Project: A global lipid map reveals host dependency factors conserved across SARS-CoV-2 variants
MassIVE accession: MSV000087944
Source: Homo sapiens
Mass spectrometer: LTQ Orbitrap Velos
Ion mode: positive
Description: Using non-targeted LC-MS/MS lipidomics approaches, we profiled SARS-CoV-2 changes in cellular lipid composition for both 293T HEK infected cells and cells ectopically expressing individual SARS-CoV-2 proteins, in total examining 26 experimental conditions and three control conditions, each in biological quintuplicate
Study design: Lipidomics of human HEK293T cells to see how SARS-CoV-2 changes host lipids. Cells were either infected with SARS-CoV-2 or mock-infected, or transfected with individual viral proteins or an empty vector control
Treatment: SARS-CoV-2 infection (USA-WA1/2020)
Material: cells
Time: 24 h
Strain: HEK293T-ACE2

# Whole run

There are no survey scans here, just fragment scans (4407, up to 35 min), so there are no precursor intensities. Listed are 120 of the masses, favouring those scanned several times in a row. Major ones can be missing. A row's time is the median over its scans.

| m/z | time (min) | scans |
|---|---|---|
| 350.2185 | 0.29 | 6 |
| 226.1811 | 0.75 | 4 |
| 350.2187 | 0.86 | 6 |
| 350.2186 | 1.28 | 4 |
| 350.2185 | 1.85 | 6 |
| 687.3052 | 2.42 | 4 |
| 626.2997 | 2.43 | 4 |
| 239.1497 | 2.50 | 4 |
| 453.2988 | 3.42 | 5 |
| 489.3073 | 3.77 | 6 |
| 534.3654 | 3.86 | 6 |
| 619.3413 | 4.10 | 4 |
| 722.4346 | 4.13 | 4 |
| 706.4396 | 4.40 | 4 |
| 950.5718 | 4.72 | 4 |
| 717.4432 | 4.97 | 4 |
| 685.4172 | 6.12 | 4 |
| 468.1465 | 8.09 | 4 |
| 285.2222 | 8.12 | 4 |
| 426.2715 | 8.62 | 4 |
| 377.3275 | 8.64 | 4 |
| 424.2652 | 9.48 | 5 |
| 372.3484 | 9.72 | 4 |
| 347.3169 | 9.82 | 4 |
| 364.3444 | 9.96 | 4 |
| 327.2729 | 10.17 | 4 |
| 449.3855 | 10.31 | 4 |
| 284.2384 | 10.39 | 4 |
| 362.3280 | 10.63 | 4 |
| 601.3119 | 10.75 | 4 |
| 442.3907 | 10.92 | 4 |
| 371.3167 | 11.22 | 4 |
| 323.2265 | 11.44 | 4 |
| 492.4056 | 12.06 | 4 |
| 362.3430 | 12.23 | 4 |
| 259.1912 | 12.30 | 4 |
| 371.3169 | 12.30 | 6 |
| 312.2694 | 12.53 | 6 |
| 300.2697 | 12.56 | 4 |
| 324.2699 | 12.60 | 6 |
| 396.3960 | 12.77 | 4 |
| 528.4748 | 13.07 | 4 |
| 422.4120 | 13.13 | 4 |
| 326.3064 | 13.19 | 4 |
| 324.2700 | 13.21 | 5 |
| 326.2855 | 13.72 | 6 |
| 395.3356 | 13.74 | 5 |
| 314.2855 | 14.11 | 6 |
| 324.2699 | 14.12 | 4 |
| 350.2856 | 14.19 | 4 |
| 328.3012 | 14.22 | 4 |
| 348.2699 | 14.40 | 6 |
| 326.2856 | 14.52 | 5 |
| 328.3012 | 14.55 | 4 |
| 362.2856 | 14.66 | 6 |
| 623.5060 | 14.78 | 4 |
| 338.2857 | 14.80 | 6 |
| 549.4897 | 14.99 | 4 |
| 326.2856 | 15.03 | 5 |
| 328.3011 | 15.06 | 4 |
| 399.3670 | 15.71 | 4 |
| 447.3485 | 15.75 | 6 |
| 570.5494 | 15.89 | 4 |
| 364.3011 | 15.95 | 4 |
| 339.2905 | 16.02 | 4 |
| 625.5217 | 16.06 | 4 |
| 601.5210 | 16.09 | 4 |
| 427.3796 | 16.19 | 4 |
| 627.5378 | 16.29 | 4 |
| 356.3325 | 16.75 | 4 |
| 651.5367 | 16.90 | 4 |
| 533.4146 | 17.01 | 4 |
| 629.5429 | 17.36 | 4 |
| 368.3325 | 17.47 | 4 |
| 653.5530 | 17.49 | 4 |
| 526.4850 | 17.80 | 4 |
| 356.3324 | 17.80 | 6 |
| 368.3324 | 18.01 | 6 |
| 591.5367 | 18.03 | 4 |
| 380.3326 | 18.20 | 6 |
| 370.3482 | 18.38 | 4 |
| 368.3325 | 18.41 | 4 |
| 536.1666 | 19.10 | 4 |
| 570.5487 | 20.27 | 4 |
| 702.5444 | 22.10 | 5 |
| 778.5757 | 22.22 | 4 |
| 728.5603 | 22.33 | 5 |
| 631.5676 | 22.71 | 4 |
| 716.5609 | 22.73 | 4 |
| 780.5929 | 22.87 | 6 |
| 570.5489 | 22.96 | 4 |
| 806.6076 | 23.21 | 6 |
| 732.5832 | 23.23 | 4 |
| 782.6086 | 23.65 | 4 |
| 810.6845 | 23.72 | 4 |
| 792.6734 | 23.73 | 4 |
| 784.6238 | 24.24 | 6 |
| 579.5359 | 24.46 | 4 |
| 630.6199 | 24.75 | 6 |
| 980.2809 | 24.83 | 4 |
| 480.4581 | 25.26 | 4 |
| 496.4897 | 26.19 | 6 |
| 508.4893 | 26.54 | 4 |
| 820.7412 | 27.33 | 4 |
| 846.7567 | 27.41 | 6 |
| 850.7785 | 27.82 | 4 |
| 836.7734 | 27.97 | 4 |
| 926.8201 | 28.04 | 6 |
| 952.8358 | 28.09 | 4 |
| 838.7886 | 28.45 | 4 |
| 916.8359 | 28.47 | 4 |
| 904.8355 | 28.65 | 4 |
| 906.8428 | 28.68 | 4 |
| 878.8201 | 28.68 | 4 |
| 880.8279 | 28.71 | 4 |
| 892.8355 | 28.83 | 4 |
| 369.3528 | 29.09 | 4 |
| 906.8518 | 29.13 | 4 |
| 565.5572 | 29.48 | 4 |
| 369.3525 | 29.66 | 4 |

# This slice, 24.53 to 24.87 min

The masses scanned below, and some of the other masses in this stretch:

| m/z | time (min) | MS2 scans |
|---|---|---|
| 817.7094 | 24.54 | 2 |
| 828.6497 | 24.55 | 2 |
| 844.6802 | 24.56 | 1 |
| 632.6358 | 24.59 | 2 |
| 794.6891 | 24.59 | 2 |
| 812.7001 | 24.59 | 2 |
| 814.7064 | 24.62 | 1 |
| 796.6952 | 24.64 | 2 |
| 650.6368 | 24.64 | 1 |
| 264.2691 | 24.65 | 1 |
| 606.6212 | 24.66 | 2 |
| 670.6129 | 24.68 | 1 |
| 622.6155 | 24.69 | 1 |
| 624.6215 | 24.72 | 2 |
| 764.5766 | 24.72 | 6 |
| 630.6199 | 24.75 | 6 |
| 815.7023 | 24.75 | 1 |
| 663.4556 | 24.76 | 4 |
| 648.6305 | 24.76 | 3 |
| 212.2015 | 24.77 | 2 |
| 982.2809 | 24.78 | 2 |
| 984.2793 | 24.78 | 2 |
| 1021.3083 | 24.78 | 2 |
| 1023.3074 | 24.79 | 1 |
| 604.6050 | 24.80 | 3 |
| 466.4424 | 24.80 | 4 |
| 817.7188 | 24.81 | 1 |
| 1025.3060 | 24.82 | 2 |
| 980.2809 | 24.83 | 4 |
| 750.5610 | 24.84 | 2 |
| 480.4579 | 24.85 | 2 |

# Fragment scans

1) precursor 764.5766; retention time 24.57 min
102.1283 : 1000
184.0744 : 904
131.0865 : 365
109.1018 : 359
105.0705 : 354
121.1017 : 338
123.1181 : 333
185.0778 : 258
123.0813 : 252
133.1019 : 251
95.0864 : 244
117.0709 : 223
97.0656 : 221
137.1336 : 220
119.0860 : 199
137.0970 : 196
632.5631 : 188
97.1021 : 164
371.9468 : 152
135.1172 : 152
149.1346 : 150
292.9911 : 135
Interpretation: Fragments with one fitting formula: 137.1336 C10H17+, 137.0970 C9H13O+, 135.1172 C10H15+, 133.1019 C10H13+, 131.0865 C10H11+, 123.0813 C8H11O+, 121.1017 C9H13+, 119.0860 C9H11+, 117.0709 C9H9+, 109.1018 C8H13+, 105.0705 C8H9+, 102.1283 C6H16N+, 97.1021 C7H13+, 97.0656 C6H9O+, 95.0864 C7H11+.

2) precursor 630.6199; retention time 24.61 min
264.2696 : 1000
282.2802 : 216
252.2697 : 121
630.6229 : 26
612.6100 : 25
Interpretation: Cer 18:1;O2/24:1, C42H81NO3, [M+H-H2O]+; ceramide by its class-specific fragments.
Peak formulas, by exact mass:
630.6229 C42H80NO2+ (precursor)
282.2802 C18H36NO+
264.2696 C18H34N+
252.2697 C17H34N+

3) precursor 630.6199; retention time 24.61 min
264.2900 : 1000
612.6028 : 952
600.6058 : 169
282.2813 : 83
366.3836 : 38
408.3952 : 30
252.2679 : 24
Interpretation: Ion formula probably C42H80NO2+. This scan alone may not settle the call.

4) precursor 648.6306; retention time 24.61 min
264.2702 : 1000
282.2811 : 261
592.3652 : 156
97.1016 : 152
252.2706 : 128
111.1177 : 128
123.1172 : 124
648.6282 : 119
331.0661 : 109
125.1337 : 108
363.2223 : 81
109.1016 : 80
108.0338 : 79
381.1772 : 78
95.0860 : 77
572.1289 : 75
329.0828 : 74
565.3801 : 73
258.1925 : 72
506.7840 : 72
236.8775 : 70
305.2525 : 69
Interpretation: ceramide; Cer 18:1;O2/24:1; C42H81NO3; [M+H]+.
Peak formulas, by exact mass:
648.6282 C42H82NO3+ (precursor)
282.2811 C18H36NO+
264.2702 C18H34N+
252.2706 C17H34N+
125.1337 C9H17+
123.1172 C9H15+
111.1177 C8H15+
109.1016 C8H13+
97.1016 C7H13+
95.0860 C7H11+

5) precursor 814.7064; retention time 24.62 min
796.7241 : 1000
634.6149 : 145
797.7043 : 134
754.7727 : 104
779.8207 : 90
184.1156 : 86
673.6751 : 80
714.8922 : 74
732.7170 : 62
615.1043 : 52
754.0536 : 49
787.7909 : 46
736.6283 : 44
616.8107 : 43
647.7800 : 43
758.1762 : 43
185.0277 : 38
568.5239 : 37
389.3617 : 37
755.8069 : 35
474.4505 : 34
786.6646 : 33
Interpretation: Ion formula probably C48H94NO8+. The selected precursor is its M+2 isotope peak.

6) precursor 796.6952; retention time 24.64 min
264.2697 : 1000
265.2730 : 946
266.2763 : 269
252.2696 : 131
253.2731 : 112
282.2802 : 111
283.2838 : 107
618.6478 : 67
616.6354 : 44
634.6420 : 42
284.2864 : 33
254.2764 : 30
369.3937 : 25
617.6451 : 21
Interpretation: The ion is C48H92NO7+. The selected precursor is its M+2 isotope peak.

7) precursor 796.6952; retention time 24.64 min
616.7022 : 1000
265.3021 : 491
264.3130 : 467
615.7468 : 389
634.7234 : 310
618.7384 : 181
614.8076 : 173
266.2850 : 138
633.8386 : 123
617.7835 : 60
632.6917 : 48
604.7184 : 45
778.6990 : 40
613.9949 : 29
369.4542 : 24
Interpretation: The ion is C48H92NO7+. The selected precursor is its M+2 isotope peak.

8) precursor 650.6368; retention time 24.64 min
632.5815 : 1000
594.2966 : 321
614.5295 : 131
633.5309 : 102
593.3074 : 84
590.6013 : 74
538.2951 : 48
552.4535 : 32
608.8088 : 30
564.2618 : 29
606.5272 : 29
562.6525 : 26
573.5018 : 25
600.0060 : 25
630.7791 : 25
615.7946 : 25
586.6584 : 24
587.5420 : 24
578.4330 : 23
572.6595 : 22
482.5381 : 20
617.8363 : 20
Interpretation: Ion formula probably C42H82NO3+. The selected precursor is its M+2 isotope peak.

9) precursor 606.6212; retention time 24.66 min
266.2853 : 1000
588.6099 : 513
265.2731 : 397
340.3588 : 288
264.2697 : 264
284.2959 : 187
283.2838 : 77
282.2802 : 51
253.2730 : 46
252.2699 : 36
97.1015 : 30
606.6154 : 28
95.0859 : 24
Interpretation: C40H80NO2+; most likely C40H79NO2 as [M+H]+. No structure assigned. Estimated probability 0.74.
Structure candidates for C40H79NO2 [M+H]+, most likely first:
N-[(E,2S,3R)-3-hydroxyoctadec-4-en-2-yl]docosanamide, CCCCCCCCCCCCCC=CC(O)C(C)NC(=O)CCCCCCCCCCCCCCCCCCCCC, p=41%
something else, p=59%
Peak formulas, by exact mass:
606.6154 C40H80NO2+ (precursor)
588.6099 C40H78NO+ loss of H2O
340.3588 C22H46NO+
284.2959 C18H38NO+
282.2802 C18H36NO+
266.2853 C18H36N+
264.2697 C18H34N+

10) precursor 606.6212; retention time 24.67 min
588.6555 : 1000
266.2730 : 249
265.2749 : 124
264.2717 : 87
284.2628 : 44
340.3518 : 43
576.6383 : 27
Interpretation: Ion formula probably C40H80NO2+. This scan alone may not settle the call. Some main peaks are unassigned, so the spectrum may be mixed.

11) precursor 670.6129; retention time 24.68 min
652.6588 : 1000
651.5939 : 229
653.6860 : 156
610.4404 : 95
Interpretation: The ion is C42H81NNaO3+. This ion alone may not settle the call.

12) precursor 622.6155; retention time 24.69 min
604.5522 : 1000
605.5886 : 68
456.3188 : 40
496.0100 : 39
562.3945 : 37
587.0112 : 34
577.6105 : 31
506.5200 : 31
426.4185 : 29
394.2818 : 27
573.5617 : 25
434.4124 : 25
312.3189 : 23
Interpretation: Ion formula probably C40H80NO3+. Some main peaks are unassigned, so the spectrum may be mixed.

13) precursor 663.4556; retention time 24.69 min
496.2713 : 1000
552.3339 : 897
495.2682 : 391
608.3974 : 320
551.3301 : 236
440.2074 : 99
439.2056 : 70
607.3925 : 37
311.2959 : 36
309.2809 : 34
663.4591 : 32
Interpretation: [M+H]+ of C42H63O4P, probably Tris(2,4-di-tert-butylphenyl)phosphate, CC(C)(C)c1ccc(OP(=O)(Oc2ccc(C(C)(C)C)cc2C(C)(C)C)Oc2ccc(C(C)(C)C)cc2C(C)(C)C)c(C(C)(C)C)c1.

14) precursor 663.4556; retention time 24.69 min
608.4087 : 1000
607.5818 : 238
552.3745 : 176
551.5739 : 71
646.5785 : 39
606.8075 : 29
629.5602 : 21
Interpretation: The ion is C42H64O4P+. This scan alone may not settle the call.

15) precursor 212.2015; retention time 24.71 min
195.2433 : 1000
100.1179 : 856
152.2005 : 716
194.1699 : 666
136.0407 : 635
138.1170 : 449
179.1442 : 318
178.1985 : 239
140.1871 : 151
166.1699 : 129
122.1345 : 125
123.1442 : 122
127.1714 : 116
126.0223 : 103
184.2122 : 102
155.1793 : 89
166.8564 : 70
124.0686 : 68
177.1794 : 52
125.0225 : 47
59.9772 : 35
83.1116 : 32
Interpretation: Ion formula probably C13H26NO+. Some main peaks are unassigned, so the spectrum may be mixed.

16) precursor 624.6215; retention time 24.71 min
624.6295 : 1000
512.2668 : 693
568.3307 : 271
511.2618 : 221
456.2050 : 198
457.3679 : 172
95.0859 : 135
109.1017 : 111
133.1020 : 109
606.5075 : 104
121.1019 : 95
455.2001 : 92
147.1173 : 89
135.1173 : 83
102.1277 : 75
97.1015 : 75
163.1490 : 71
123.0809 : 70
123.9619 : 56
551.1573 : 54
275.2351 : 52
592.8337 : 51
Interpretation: Ion formula probably C40H80NO3+. The selected precursor is its M+2 isotope peak.

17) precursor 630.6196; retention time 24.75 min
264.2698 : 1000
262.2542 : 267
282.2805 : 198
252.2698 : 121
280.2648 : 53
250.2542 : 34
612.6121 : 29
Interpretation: Cer 18:1;O2/24:1, C42H81NO3, [M+H-H2O]+; ceramide by its class-specific fragments. Double-bond positions are not determined.
Peak formulas, by exact mass:
282.2805 C18H36NO+
280.2648 C18H34NO+
264.2698 C18H34N+
262.2542 C18H32N+
252.2698 C17H34N+

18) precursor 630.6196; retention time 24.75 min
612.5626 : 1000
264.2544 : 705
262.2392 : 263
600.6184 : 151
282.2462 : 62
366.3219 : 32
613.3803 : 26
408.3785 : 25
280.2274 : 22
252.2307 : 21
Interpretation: Reads as inorganic or metal-containing ion. Estimated probability 0.80.

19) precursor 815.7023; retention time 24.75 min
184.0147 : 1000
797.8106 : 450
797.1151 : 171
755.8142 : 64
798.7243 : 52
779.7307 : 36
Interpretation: Tentatively the lipid SM 42:1;O2 (C47H95N2O6P, [M+H]+). This scan alone may not settle the call. Estimated probability 0.59.

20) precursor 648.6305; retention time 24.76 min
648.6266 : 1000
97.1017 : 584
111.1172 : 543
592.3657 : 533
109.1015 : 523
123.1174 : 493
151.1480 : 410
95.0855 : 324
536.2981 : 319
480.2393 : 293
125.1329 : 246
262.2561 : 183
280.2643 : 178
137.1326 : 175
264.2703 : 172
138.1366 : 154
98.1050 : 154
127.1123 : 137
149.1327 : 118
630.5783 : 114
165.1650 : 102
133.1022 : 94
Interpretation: C42H82NO3+; most likely C42H81NO3 as [M+H]+. No structure assigned. Estimated probability 0.91.
Peak formulas, by exact mass:
648.6266 C42H82NO3+ (precursor)
280.2643 C18H34NO+
264.2703 C18H34N+
165.1650 C12H21+
151.1480 C11H19+
149.1327 C11H17+
137.1326 C10H17+
133.1022 C10H13+
127.1123 C8H15O+
125.1329 C9H17+
123.1174 C9H15+
111.1172 C8H15+
109.1015 C8H13+
97.1017 C7H13+
95.0855 C7H11+

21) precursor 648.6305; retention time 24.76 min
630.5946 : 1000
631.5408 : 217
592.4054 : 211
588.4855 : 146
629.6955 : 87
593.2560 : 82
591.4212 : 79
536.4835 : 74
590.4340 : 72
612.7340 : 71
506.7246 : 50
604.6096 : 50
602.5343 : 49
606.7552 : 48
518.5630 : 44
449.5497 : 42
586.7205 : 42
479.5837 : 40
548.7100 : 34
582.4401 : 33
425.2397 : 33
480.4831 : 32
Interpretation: Ion formula probably C42H82NO3+. Estimated probability 0.52.
Peak formulas, by exact mass:
630.5946 C42H78O3+•

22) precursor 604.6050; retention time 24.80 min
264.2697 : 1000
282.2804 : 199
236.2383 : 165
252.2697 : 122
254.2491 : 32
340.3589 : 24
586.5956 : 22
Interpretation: Fragments are those of a ceramide. Mass fits Cer 18:1;O2/22:0, C40H79NO3, as [M+H-H2O]+.
Peak formulas, by exact mass:
282.2804 C18H36NO+
264.2697 C18H34N+
252.2697 C17H34N+
236.2383 C16H30N+

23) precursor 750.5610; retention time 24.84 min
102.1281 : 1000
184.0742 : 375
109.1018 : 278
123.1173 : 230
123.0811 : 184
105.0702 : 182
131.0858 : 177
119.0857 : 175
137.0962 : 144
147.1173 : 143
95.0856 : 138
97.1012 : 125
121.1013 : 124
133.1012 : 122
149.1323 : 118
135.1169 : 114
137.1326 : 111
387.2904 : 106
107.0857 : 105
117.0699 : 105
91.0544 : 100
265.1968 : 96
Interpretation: Fragments with one fitting formula: 147.1173 C11H15+, 137.1326 C10H17+, 135.1169 C10H15+, 133.1012 C10H13+, 131.0858 C10H11+, 123.1173 C9H15+, 123.0811 C8H11O+, 121.1013 C9H13+, 119.0857 C9H11+, 117.0699 C9H9+, 109.1018 C8H13+, 107.0857 C8H11+, 105.0702 C8H9+, 102.1281 C6H16N+, 97.1012 C7H13+, 95.0856 C7H11+, 91.0544 C7H7+.

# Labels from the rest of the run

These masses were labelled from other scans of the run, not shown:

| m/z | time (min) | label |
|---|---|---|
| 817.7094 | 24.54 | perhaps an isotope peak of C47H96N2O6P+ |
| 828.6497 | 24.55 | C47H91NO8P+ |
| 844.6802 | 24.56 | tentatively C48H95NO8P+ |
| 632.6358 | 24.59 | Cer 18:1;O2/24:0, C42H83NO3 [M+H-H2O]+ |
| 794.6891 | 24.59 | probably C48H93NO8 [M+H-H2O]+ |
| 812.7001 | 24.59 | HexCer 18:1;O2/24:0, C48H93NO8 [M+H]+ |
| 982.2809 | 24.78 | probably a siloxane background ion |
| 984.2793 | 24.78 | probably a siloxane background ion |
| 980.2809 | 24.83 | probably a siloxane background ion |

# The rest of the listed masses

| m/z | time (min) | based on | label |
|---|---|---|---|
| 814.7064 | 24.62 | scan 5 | perhaps an isotope peak of C48H94NO8+ |
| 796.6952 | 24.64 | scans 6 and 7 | perhaps an isotope peak of C48H92NO7+ |
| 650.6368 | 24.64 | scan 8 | perhaps an isotope peak of C42H82NO3+ |
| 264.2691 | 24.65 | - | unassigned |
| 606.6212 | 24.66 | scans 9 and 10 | probably C40H79NO2 [M+H]+ |
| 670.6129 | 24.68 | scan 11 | probably C42H81NNaO3+ |
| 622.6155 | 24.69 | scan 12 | tentatively C40H80NO3+ (the spectrum may be mixed) |
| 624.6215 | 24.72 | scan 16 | perhaps an isotope peak of C40H80NO3+ |
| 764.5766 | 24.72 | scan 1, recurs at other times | unassigned (perhaps background, or a peak's tail) |
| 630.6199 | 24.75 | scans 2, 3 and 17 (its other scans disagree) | Cer 18:1;O2/24:1, C42H81NO3 [M+H-H2O]+ |
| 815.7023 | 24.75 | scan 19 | tentatively SM 42:1;O2, C47H95N2O6P [M+H]+ |
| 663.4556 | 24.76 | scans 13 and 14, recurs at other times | likely Tris(2,4-di-tert-butylphenyl)phosphate, C42H63O4P [M+H]+, usually a lab contaminant (perhaps background, or a peak's tail) |
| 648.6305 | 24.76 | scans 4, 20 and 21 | Cer 18:1;O2/24:1, C42H81NO3 [M+H]+ |
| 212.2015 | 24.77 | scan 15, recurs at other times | tentatively C13H26NO+ (the spectrum may be mixed) (perhaps background, or a peak's tail) |
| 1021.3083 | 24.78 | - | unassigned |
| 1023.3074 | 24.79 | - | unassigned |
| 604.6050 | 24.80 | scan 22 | Cer 18:1;O2/22:0, C40H79NO3 [M+H-H2O]+ |
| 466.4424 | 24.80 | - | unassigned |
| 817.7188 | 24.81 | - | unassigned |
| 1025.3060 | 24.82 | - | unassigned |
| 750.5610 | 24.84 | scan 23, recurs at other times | unassigned (perhaps background, or a peak's tail) |
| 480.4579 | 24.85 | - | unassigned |